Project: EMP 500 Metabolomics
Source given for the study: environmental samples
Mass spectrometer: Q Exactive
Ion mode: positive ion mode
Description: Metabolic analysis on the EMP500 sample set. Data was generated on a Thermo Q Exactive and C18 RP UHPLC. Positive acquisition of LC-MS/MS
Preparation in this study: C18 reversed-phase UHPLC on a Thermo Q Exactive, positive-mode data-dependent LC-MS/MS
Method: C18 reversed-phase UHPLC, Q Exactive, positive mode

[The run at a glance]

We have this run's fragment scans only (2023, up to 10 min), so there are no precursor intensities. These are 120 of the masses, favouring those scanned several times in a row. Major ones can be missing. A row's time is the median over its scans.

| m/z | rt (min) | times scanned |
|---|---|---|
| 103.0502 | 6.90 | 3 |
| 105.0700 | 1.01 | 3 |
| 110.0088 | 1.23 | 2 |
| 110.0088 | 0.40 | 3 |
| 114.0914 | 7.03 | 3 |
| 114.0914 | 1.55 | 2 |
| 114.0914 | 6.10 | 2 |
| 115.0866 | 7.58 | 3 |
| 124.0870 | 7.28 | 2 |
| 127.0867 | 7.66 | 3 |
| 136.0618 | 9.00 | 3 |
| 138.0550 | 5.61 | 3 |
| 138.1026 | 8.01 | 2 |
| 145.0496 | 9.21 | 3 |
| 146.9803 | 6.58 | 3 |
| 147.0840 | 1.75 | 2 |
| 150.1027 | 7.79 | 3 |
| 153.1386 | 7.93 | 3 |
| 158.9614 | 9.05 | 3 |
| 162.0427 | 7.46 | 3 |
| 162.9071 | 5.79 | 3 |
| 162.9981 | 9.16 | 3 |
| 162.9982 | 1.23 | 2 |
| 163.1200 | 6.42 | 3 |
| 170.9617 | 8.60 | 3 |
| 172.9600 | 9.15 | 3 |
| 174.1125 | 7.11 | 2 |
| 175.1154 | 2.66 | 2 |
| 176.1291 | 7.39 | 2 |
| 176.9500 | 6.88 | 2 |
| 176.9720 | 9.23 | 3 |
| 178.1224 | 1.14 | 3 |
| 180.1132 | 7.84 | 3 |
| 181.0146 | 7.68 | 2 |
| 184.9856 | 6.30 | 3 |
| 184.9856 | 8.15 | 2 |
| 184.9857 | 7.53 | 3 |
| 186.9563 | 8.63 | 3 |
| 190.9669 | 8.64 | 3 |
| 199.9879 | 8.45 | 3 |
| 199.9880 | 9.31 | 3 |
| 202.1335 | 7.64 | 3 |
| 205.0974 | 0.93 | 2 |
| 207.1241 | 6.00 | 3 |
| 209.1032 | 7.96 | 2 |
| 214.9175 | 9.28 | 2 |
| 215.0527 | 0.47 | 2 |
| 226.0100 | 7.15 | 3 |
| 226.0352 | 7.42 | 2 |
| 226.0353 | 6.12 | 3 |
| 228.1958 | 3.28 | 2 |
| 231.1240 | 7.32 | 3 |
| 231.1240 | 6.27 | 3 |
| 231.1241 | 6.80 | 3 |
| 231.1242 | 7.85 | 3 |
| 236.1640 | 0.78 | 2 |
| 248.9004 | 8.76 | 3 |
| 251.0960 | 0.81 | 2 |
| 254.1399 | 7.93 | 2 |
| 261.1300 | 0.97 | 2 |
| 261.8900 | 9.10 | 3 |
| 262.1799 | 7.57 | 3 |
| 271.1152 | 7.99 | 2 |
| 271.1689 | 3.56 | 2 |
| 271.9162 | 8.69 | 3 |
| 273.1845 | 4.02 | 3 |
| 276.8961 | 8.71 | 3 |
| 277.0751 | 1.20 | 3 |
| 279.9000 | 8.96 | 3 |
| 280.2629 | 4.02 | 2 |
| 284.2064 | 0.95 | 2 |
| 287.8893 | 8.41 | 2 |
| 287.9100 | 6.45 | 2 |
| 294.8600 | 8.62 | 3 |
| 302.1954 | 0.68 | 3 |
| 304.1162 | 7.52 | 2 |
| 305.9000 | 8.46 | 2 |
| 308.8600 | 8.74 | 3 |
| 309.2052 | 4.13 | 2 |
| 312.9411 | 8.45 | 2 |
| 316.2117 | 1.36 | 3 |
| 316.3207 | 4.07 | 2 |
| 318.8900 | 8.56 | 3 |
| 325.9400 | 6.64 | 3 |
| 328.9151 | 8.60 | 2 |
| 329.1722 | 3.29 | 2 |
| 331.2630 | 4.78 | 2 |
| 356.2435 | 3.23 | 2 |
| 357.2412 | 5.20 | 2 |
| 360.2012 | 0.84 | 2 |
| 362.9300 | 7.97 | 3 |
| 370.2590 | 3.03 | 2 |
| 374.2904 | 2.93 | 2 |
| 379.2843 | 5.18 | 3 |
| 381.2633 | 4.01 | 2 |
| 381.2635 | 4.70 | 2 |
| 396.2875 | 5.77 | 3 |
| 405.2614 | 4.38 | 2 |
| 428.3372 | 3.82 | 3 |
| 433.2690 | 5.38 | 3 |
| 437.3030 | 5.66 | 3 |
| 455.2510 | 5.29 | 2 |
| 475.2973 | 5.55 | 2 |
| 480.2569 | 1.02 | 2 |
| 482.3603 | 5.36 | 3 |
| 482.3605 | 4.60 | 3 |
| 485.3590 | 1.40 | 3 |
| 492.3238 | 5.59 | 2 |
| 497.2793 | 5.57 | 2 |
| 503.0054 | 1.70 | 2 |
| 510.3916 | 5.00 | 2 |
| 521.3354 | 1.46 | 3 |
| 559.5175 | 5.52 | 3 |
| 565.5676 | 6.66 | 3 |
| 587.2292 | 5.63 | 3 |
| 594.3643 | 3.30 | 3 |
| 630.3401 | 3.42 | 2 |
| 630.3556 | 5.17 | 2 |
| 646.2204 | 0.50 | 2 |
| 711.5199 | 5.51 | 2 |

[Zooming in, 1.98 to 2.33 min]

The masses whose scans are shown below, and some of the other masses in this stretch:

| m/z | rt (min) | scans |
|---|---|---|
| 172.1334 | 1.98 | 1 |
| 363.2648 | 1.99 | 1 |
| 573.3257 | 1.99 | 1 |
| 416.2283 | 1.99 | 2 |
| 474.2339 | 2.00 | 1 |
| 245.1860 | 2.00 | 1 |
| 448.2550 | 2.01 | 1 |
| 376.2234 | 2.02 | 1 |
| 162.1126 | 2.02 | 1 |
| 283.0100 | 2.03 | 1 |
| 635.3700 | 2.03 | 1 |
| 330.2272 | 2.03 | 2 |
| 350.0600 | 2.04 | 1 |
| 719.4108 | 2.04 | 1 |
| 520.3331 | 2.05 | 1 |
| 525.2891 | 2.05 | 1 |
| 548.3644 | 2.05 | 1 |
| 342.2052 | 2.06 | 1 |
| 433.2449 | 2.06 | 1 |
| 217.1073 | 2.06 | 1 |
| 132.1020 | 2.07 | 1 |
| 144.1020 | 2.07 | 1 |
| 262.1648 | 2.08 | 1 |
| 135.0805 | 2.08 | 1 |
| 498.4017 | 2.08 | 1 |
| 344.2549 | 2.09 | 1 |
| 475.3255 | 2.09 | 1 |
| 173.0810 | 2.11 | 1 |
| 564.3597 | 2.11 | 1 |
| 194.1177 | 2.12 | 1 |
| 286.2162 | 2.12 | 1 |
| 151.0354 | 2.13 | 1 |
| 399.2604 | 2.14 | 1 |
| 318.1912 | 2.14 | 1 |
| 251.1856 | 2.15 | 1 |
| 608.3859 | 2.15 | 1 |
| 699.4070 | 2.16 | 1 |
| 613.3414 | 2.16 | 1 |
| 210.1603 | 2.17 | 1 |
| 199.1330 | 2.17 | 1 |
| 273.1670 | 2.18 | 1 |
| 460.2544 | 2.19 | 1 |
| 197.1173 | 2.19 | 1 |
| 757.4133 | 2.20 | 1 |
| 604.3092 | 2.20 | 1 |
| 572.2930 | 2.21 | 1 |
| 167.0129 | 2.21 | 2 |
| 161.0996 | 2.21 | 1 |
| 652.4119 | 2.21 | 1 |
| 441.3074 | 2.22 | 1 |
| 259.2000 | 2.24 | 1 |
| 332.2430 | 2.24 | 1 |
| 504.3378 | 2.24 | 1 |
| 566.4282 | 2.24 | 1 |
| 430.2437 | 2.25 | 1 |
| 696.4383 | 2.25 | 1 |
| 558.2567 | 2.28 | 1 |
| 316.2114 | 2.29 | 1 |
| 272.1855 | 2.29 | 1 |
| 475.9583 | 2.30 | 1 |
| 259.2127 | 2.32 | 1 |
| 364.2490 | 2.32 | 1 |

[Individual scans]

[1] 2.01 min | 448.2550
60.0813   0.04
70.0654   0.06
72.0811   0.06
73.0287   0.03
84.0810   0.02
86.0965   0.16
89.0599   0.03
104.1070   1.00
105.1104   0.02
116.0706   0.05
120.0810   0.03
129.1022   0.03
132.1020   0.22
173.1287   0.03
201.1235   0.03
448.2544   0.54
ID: Ion formula probably C22H34N5O5+. Another ion of the same compound would help confirm this.
Annotated peaks:
  60.0813 C3H10N+
  70.0654 C4H8N+
  72.0811 C4H10N+
  86.0965 C5H12N+
  104.1070 C5H14NO+
  116.0706 C5H10NO2+
  132.1020 C6H14NO2+
  448.2544 C22H34N5O5+ (precursor)

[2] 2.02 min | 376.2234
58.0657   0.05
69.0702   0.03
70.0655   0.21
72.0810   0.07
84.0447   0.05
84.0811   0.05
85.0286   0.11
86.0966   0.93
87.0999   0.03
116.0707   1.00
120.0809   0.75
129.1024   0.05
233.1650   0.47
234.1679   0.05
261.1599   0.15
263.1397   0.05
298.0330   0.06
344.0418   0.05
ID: [M+H]+ of C20H29N3O4; a weak lead is Leu-Phe-Pro, CC(C)CC(N)C(=O)NC(Cc1ccccc1)C(=O)N1CCCC1C(=O)O or something close to it.
Chance of each structure for C20H29N3O4 [M+H]+:
  Leu-Phe-Pro, CC(C)CC(N)C(=O)NC(Cc1ccccc1)C(=O)N1CCCC1C(=O)O, p=0.25
  Ile-Phe-Pro, CCC(C)C(N)C(=O)NC(Cc1ccccc1)C(=O)N1CCCC1C(=O)O, p=0.09
  Phe-Leu-Pro, CC(C)CC(NC(=O)C(N)Cc1ccccc1)C(=O)N1CCCC1C(=O)O, p=0.04
  Phe-Ile-Pro, CCC(C)C(NC(=O)C(N)Cc1ccccc1)C(=O)N1CCCC1C(=O)O, p=0.04
  other, p=0.58
Annotated peaks:
  58.0657 C3H8N+
  70.0655 C4H8N+
  72.0810 C4H10N+
  84.0447 C4H6NO+
  84.0811 C5H10N+
  85.0286 C4H5O2+
  86.0966 C5H12N+
  116.0707 C5H10NO2+
  120.0809 C8H10N+
  129.1024 C6H13N2O+
  233.1650 C14H21N2O+
  261.1599 C15H21N2O2+
  263.1397 C14H19N2O3+

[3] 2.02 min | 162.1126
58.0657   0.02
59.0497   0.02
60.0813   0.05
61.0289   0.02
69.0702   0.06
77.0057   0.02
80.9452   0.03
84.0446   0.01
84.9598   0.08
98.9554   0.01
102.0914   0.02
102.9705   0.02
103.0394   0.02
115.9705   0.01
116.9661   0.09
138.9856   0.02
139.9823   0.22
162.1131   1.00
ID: The ion is C7H16NO3+.

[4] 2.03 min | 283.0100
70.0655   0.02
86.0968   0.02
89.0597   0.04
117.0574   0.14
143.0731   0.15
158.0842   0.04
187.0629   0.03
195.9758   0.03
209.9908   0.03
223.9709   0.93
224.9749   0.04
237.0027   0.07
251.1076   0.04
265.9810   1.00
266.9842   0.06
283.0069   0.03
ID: Ion formula probably C11H12BrN2O2+.
Annotated peaks:
  117.0574 C8H7N+•
  143.0731 C10H9N+•
  223.9709 C9H7BrNO+ (loss of C2H5NO)
  237.0027 C10H10BrN2+ (loss of CH2O2)
  265.9810 C11H9BrNO2+ (loss of NH3)
  283.0069 C11H12BrN2O2+ (precursor)

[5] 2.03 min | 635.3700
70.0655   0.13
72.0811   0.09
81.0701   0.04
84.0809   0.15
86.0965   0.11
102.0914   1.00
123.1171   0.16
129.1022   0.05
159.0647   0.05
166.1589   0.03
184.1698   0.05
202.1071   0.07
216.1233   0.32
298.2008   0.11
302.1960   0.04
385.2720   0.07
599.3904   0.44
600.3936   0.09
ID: By mass alone: 123.1171 C9H15+, 86.0965 C5H12N+, 84.0809 C5H10N+, 72.0811 C4H10N+, 70.0655 C4H8N+. No confident formula. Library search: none.

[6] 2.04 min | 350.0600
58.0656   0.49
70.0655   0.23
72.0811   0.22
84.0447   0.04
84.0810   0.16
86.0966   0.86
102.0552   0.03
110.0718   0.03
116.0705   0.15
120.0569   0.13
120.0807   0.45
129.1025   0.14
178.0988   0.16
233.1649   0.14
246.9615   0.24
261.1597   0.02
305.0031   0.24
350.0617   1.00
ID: Mass differences fit C2H7N to 305.0031. By mass alone: 129.1025 C6H13N2O+, 120.0807 C8H10N+, 116.0705 C5H10NO2+, 86.0966 C5H12N+, 84.0810 C5H10N+, 72.0811 C4H10N+, 70.0655 C4H8N+, 58.0656 C3H8N+. No confident formula. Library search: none.

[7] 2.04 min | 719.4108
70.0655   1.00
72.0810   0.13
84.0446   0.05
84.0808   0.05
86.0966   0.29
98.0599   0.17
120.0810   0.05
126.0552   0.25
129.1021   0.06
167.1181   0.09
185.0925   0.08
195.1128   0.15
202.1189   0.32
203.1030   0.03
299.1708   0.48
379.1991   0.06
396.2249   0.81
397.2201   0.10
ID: By mass alone: 167.1181 C9H15N2O+, 126.0552 C6H8NO2+, 120.0810 C8H10N+, 86.0966 C5H12N+, 84.0808 C5H10N+, 84.0446 C4H6NO+, 72.0810 C4H10N+, 70.0655 C4H8N+. No confident formula. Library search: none.

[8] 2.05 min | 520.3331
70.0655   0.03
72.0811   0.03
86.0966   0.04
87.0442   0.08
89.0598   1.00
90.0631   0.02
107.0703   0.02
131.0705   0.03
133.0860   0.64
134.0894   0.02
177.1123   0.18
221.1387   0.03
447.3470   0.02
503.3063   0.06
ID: Level 2: undecaethylene glycol | C22H46O12 | [M+NH4]+ | OCCOCCOCCOCCOCCOCCOCCOCCOCCOCCOCCO Stereochemistry is not determined. (Organooxygen compounds).
Annotated peaks:
  87.0442 C4H7O2+
  89.0598 C4H9O2+ from *CCOCCO
  131.0705 C6H11O3+
  133.0860 C6H13O3+ from *CCOCCOCCO
  177.1123 C8H17O4+ from *CCOCCOCCOCCO
  221.1387 C10H21O5+ from *CCOCCOCCOCCOCCO
  503.3063 C22H47O12+ (loss of NH3)

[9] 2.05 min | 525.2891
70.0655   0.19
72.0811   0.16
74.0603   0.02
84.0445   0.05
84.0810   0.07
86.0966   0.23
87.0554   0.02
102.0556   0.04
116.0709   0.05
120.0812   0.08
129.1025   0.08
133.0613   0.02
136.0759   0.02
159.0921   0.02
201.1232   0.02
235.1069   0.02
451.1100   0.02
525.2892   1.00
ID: Appears at about the same time as scan 8, and the two masses fit one molecule, C22H46O12, as [M+NH4]+ there and [M+Na]+ here. Without that clue: By mass alone: 159.0921 C10H11N2+, 136.0759 C8H10NO+, 129.1025 C6H13N2O+, 120.0812 C8H10N+, 116.0709 C5H10NO2+, 102.0556 C4H8NO2+, 87.0554 C3H7N2O+, 86.0966 C5H12N+, 84.0810 C5H10N+, 84.0445 C4H6NO+, 74.0603 C3H8NO+, 72.0811 C4H10N+, 70.0655 C4H8N+. No confident formula. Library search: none.

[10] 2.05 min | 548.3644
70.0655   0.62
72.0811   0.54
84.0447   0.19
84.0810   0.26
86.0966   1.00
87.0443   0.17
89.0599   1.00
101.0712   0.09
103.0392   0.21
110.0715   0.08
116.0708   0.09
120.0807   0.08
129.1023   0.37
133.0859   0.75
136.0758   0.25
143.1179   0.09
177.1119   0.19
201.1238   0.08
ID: The ion is C24H54NO12+. Likely class: Organooxygen compounds. This scan alone may not settle the call.
Annotated peaks:
  87.0443 C4H7O2+
  89.0599 C4H9O2+
  103.0392 C4H7O3+
  133.0859 C6H13O3+
  177.1119 C8H17O4+

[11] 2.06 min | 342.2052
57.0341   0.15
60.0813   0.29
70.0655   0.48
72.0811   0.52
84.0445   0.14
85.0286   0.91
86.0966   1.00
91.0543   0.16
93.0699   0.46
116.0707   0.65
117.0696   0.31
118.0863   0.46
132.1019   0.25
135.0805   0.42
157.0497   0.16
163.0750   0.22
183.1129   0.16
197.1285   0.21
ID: Ranked ion formulas (unconfirmed): C21H28NO3+, score 0.51. If right, neutral C21H27NO3, [M+H]+. Assuming C21H28NO3+: fragments: 163.0750 C10H11O2+, 135.0805 C9H11O+, 132.1019 C6H14NO2+, 118.0863 C5H12NO2+, 117.0696 C9H9+, 116.0707 C5H10NO2+, 93.0699 C7H9+, 91.0543 C7H7+, 86.0966 C5H12N+, 85.0286 C4H5O2+, 84.0445 C4H6NO+, 72.0811 C4H10N+, 70.0655 C4H8N+, 60.0813 C3H10N+, 57.0341 C3H5O+. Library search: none.

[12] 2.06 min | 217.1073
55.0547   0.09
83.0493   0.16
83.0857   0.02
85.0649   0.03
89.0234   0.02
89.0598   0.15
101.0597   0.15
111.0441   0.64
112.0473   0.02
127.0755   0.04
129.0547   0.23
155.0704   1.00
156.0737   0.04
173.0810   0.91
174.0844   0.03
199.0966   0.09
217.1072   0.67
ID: [M+H]+ of C10H16O5; best candidate, uncertain: Lactone G (AA-DEG), O=C1CCCCC(=O)OCCOCCO1.
Chance of each structure for C10H16O5 [M+H]+:
  Lactone G (AA-DEG), O=C1CCCCC(=O)OCCOCCO1, p=0.63
  other, p=0.37
Annotated peaks:
  55.0547 C4H7+
  83.0493 C5H7O+
  89.0598 C4H9O2+
  101.0597 C5H9O2+
  111.0441 C6H7O2+
  127.0755 C7H11O2+ (loss of C3H6O3)
  129.0547 C6H9O3+ (loss of C4H8O2)
  155.0704 C8H11O3+ (loss of C2H6O2)
  173.0810 C8H13O4+ (loss of C2H4O)
  199.0966 C10H15O4+ (loss of H2O)
  217.1072 C10H17O5+ (precursor)

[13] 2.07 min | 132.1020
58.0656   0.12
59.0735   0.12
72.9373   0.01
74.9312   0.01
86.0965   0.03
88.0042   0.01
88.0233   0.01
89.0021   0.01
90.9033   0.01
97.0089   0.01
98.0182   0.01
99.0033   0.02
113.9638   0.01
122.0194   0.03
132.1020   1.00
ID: Likely formula C6H13NO2 ([M+H]+, ion C6H14NO2+). This scan alone may not settle the call.
Chance of each structure for C6H13NO2 [M+H]+:
  Leucine, CC(C)CC(N)C(=O)O, p=0.06
  Isoleucine, CCC(C)C(N)C(=O)O, p=0.04
  other, p=0.90
Annotated peaks:
  58.0656 C3H8N+ (loss of C3H6O2)
  86.0965 C5H12N+ (loss of CH2O2)
  132.1020 C6H14NO2+ (precursor)

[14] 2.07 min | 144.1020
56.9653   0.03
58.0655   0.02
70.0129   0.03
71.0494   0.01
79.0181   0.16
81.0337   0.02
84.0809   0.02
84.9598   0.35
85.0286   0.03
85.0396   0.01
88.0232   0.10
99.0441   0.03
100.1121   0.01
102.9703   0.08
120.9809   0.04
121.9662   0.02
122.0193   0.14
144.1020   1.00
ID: Ion formula probably C7H14NO2+.

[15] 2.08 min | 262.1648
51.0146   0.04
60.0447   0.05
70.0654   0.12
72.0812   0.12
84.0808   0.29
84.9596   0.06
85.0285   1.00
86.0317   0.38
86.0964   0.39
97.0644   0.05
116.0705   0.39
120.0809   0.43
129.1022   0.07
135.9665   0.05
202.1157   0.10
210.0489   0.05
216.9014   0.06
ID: Likely formula C12H23NO5 ([M+H]+, ion C12H24NO5+). Likely class: Carboxylic acids and derivatives. This scan alone may not settle the call.
Annotated peaks:
  60.0447 C2H6NO+
  70.0654 C4H8N+
  72.0812 C4H10N+
  84.0808 C5H10N+
  85.0285 C4H5O2+
  86.0964 C5H12N+
  97.0644 C6H9O+
  116.0705 C5H10NO2+
  120.0809 C8H10N+

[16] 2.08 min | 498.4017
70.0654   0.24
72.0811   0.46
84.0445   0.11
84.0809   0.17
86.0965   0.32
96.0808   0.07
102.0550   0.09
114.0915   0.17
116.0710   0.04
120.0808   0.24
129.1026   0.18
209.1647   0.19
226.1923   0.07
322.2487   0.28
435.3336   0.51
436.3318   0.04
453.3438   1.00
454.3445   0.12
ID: Mass differences fit C2H7N to 453.3438. By mass alone: 129.1026 C6H13N2O+, 120.0808 C8H10N+, 114.0915 C6H12NO+, 102.0550 C4H8NO2+, 96.0808 C6H10N+, 86.0965 C5H12N+, 84.0809 C5H10N+, 84.0445 C4H6NO+, 72.0811 C4H10N+, 70.0654 C4H8N+. Ranked ion formulas (unconfirmed): C26H52N5O4+, score 0.18. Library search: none.

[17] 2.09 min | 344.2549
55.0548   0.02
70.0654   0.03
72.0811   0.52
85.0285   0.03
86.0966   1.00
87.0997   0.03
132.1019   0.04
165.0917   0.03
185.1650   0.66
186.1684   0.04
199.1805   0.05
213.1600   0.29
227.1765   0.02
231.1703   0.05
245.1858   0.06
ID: Likely formula C17H33N3O4 ([M+H]+, ion C17H34N3O4+). Likely class: Polypeptides.
Chance of each structure for C17H33N3O4 [M+H]+:
  Val-Ile-Ile, CCC(C)C(NC(=O)C(NC(=O)C(N)C(C)C)C(C)CC)C(=O)O, p=0.06
  Val-Ile-Leu, CCC(C)C(NC(=O)C(N)C(C)C)C(=O)NC(CC(C)C)C(=O)O, p=0.04
  Val-Leu-Ile, CCC(C)C(NC(=O)C(CC(C)C)NC(=O)C(N)C(C)C)C(=O)O, p=0.03
  other, p=0.87
Annotated peaks:
  72.0811 C4H10N+
  86.0966 C5H12N+
  185.1650 C10H21N2O+
  199.1805 C11H23N2O+
  213.1600 C11H21N2O2+
  231.1703 C11H23N2O3+
  245.1858 C12H25N2O3+ (loss of C5H9NO)

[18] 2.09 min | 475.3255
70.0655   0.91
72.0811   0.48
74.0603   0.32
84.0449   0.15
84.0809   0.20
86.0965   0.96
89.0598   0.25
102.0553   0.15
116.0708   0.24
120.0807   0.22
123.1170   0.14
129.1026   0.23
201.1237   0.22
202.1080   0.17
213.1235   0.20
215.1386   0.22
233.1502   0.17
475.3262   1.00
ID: By mass alone: 129.1026 C6H13N2O+, 123.1170 C9H15+, 120.0807 C8H10N+, 116.0708 C5H10NO2+, 102.0553 C4H8NO2+, 89.0598 C4H9O2+, 86.0965 C5H12N+, 84.0809 C5H10N+, 84.0449 C4H6NO+, 74.0603 C3H8NO+, 72.0811 C4H10N+, 70.0655 C4H8N+. No confident formula. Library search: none.

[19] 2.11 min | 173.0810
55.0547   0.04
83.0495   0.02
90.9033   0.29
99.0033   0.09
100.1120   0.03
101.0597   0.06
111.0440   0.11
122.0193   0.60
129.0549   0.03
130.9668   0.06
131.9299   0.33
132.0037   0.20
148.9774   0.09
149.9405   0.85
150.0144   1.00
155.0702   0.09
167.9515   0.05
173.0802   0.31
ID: The ion is C8H13O4+. Possibly formed in the source. Some main peaks are unassigned, so the spectrum may be mixed.

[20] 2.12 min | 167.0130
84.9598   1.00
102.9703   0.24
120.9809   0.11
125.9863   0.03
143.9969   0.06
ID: Reads as inorganic or metal-containing ion.

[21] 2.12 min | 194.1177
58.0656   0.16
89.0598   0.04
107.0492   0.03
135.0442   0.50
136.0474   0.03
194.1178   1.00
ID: Likely formula C11H16NO2 ([M]+, ion C11H16NO2+).
Chance of each structure for C11H16NO2 [M]+:
  (4-carboxyphenyl)methyl-trimethylazanium, C[N+](C)(C)Cc1ccc(C(=O)O)cc1, p=0.57
  (3-carboxyphenyl)methyl-trimethylazanium, C[N+](C)(C)Cc1cccc(C(=O)O)c1, p=0.06
  other, p=0.37
Annotated peaks:
  58.0656 C3H8N+
  107.0492 C7H7O+ (loss of C4H9NO)
  135.0442 C8H7O2+ (loss of C3H9N)
  194.1178 C11H16NO2+ (precursor)

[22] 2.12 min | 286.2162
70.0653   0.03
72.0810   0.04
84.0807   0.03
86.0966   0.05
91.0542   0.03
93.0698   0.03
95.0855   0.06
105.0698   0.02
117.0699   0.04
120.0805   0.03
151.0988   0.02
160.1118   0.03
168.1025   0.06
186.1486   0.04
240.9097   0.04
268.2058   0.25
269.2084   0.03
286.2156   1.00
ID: Ion formula probably C19H28NO+.
Chance of each structure for C19H27NO [M+H]+:
  9-phenyl-2-pyrrolidin-1-ylbicyclo[3.3.1]nonan-9-ol, OC1(c2ccccc2)C2CCCC1C(N1CCCC1)CC2, p=0.08
  Neodihydrohistrionicotoxin, C#CC=CCC1CCCC2(CCCC(O)C2C=CC=C)N1, p=0.05
  other, p=0.87
Annotated peaks:
  70.0653 C4H8N+
  72.0810 C4H10N+
  84.0807 C5H10N+
  86.0966 C5H12N+
  91.0542 C7H7+
  93.0698 C7H9+
  95.0855 C7H11+
  105.0698 C8H9+
  117.0699 C9H9+
  120.0805 C8H10N+
  160.1118 C11H14N+
  268.2058 C19H26N+ (loss of H2O)
  286.2156 C19H28NO+ (precursor)

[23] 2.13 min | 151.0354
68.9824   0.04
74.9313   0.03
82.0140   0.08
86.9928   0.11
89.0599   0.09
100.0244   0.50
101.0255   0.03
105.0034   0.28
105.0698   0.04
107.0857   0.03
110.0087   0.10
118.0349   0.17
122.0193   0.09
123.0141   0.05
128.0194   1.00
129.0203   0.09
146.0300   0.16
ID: Likely magnesium adduct ion: MgC5H7N2O2+.

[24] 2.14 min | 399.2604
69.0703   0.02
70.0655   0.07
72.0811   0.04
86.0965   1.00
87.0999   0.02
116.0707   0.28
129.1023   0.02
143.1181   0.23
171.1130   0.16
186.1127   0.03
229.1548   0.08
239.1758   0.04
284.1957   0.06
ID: [M+H]+ of C19H34N4O5; a weak lead is Ile-Gly-Leu-Pro, CCC(C)C(N)C(=O)NCC(=O)NC(CC(C)C)C(=O)N1CCCC1C(=O)O or something close to it.
Annotated peaks:
  70.0655 C4H8N+
  86.0965 C5H12N+
  116.0707 C5H10NO2+
  143.1181 C7H15N2O+
  171.1130 C8H15N2O2+
  229.1548 C11H21N2O3+
  284.1957 C14H26N3O3+

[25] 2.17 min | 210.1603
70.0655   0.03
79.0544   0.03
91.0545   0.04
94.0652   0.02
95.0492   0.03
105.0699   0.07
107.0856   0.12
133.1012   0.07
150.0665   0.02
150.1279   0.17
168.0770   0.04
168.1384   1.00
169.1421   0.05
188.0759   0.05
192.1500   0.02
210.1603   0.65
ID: Likely formula C11H19N3O ([M+H]+, ion C11H20N3O+).
Annotated peaks:
  91.0545 C7H7+
  105.0699 C8H9+
  107.0856 C8H11+
  133.1012 C10H13+ (loss of CH7N3O)
  150.1279 C10H16N+ (loss of CH4N2O)
  168.1384 C10H18NO+ (loss of CH2N2)
  210.1603 C11H20N3O+ (precursor)

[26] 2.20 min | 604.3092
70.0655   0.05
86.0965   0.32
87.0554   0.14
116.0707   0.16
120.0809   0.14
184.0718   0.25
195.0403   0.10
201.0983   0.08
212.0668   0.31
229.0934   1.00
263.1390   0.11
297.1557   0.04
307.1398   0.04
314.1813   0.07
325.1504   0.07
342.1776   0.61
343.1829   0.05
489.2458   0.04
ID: Likely formula C28H41N7O8 ([M+H]+, ion C28H42N7O8+). Likely class: Polypeptides.
Annotated peaks:
  70.0655 C4H8N+
  86.0965 C5H12N+
  87.0554 C3H7N2O+
  116.0707 C5H10NO2+
  120.0809 C8H10N+
  184.0718 C7H10N3O3+
  195.0403 C8H7N2O4+
  201.0983 C7H13N4O3+
  212.0668 C8H10N3O4+
  229.0934 C8H13N4O4+
  263.1390 C14H19N2O3+
  325.1504 C14H21N4O5+
  342.1776 C14H24N5O5+
  489.2458 C23H33N6O6+

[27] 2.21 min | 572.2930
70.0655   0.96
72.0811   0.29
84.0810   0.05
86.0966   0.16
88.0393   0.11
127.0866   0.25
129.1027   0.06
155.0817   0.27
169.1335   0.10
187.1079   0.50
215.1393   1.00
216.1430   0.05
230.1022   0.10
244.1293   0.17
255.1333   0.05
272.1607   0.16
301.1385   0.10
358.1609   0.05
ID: By mass alone: 155.0817 C7H11N2O2+, 129.1027 C6H13N2O+, 88.0393 C3H6NO2+, 86.0966 C5H12N+, 72.0811 C4H10N+, 70.0655 C4H8N+. Ranked ion formulas (unconfirmed): C25H42N5O10+, score 0.10. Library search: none.

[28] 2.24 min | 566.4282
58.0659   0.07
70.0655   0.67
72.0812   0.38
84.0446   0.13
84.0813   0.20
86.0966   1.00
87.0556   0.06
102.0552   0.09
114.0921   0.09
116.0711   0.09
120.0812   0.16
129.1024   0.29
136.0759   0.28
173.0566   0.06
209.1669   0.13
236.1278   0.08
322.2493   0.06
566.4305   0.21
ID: By mass alone: 136.0759 C8H10NO+, 129.1024 C6H13N2O+, 120.0812 C8H10N+, 116.0711 C5H10NO2+, 114.0921 C6H12NO+, 102.0552 C4H8NO2+, 87.0556 C3H7N2O+, 86.0966 C5H12N+, 84.0813 C5H10N+, 84.0446 C4H6NO+, 72.0812 C4H10N+, 70.0655 C4H8N+, 58.0659 C3H8N+. Ranked ion formulas (unconfirmed): C30H56N5O5+, score 0.11. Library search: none.

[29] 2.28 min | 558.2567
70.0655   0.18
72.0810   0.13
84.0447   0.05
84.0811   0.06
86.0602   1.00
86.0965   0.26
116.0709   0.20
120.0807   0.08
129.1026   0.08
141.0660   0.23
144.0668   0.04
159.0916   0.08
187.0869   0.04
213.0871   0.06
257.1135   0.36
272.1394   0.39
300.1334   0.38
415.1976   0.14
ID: By mass alone: 159.0916 C10H11N2+, 141.0660 C6H9N2O2+, 129.1026 C6H13N2O+, 120.0807 C8H10N+, 116.0709 C5H10NO2+, 86.0965 C5H12N+, 86.0602 C4H8NO+, 84.0811 C5H10N+, 72.0810 C4H10N+, 70.0655 C4H8N+. No confident formula. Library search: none.

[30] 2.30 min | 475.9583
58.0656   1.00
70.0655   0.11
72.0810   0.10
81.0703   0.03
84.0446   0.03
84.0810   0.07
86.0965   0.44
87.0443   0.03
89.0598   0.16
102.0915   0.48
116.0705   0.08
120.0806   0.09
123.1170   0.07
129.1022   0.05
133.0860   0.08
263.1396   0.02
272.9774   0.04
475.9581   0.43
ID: By mass alone: 123.1170 C9H15+, 120.0806 C8H10N+, 116.0705 C5H10NO2+, 102.0915 C5H12NO+, 89.0598 C4H9O2+, 86.0965 C5H12N+, 84.0810 C5H10N+, 72.0810 C4H10N+, 70.0655 C4H8N+, 58.0656 C3H8N+. No confident formula. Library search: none.

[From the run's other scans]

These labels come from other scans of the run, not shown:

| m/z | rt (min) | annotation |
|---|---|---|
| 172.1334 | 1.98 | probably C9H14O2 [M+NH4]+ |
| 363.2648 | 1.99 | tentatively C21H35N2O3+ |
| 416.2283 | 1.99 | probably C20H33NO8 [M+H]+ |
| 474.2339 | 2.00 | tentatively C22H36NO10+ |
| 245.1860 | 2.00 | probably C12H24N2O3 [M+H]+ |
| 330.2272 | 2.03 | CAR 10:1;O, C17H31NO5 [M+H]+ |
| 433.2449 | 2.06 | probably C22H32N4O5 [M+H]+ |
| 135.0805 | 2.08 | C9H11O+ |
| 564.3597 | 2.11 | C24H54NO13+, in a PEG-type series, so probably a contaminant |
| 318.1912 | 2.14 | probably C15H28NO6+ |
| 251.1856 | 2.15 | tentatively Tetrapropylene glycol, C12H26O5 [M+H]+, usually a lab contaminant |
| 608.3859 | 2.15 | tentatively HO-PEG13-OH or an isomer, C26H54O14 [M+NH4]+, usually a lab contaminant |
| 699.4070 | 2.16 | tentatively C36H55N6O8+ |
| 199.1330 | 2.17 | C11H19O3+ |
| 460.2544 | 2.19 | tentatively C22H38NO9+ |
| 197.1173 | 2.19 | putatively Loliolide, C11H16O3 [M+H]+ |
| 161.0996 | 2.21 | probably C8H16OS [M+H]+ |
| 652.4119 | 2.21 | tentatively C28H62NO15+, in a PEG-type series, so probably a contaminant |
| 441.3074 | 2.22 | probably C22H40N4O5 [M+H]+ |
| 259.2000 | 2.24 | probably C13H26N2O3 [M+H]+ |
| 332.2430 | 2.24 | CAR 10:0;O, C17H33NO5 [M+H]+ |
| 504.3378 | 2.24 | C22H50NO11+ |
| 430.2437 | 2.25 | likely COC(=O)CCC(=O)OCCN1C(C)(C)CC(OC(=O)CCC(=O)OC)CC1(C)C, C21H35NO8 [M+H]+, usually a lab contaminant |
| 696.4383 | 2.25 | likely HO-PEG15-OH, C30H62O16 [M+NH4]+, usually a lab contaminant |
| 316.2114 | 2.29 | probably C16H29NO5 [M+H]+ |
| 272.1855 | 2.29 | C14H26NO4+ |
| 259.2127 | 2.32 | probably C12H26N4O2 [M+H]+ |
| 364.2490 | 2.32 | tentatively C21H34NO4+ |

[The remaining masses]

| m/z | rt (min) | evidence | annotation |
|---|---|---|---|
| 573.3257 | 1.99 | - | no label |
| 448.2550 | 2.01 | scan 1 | tentatively C22H34N5O5+ |
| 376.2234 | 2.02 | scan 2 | tentatively Leu-Phe-Pro or an isomer, C20H29N3O4 [M+H]+ |
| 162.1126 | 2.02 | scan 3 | probably C7H16NO3+ |
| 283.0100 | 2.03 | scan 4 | tentatively C11H12BrN2O2+ |
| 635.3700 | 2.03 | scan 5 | no label |
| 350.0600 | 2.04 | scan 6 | no label |
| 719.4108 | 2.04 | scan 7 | no label |
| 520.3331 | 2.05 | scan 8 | putatively undecaethylene glycol, C22H46O12 [M+NH4]+, usually a lab contaminant |
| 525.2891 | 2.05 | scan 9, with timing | probably [M+Na]+ of the molecule that gives 520.3331 (putatively undecaethylene glycol), usually a lab contaminant |
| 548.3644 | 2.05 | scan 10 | probably C24H54NO12+ |
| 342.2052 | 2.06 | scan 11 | no label |
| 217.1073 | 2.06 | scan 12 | tentatively Lactone G (AA-DEG), C10H16O5 [M+H]+, usually a lab contaminant |
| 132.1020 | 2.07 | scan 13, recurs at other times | probably C6H13NO2 [M+H]+ (perhaps background, or a peak's tail) |
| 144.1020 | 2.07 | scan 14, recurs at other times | tentatively C7H14NO2+ (perhaps background, or a peak's tail) |
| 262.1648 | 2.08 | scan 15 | probably C12H23NO5 [M+H]+ |
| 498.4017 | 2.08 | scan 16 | no label |
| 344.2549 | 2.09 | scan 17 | probably C17H33N3O4 [M+H]+ |
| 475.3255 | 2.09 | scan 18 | no label |
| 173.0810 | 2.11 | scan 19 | probably C8H13O4+ (the spectrum may be mixed) |
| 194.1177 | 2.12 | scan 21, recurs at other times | probably C11H16NO2 [M]+ (perhaps background, or a peak's tail) |
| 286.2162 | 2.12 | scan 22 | tentatively C19H28NO+ |
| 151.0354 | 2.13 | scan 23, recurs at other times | probably a magnesium adduct ion (perhaps background, or a peak's tail) |
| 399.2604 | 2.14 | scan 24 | tentatively Ile-Gly-Leu-Pro or an isomer, C19H34N4O5 [M+H]+ |
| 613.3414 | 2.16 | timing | probably [M+Na]+ of the molecule that gives 608.3859 (tentatively HO-PEG13-OH or an isomer), usually a lab contaminant |
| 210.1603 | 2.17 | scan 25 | probably C11H19N3O [M+H]+ |
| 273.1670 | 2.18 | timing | probably [M+Na]+ of the molecule that gives 251.1856 (tentatively Tetrapropylene glycol), usually a lab contaminant |
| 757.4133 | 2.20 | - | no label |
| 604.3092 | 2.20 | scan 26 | probably C28H41N7O8 [M+H]+ |
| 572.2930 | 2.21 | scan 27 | no label |
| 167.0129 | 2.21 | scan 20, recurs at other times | probably an inorganic or metal-containing ion (perhaps background, or a peak's tail) |
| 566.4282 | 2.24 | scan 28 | no label |
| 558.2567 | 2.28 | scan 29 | no label |
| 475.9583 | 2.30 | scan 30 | no label |

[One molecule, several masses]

- At 2.05 min, 2 masses probably come from one molecule, putatively undecaethylene glycol (C22H46O12), usually a lab contaminant: 520.3331 [M+NH4]+ and 525.2891 [M+Na]+.
- At 2.15 min, 2 masses probably come from one molecule, tentatively Tetrapropylene glycol (C12H26O5), usually a lab contaminant: 251.1856 [M+H]+ and 273.1670 [M+Na]+.
- At 2.15 min, 2 masses probably come from one molecule, tentatively HO-PEG13-OH or an isomer (C26H54O14), usually a lab contaminant: 608.3859 [M+NH4]+ and 613.3414 [M+Na]+.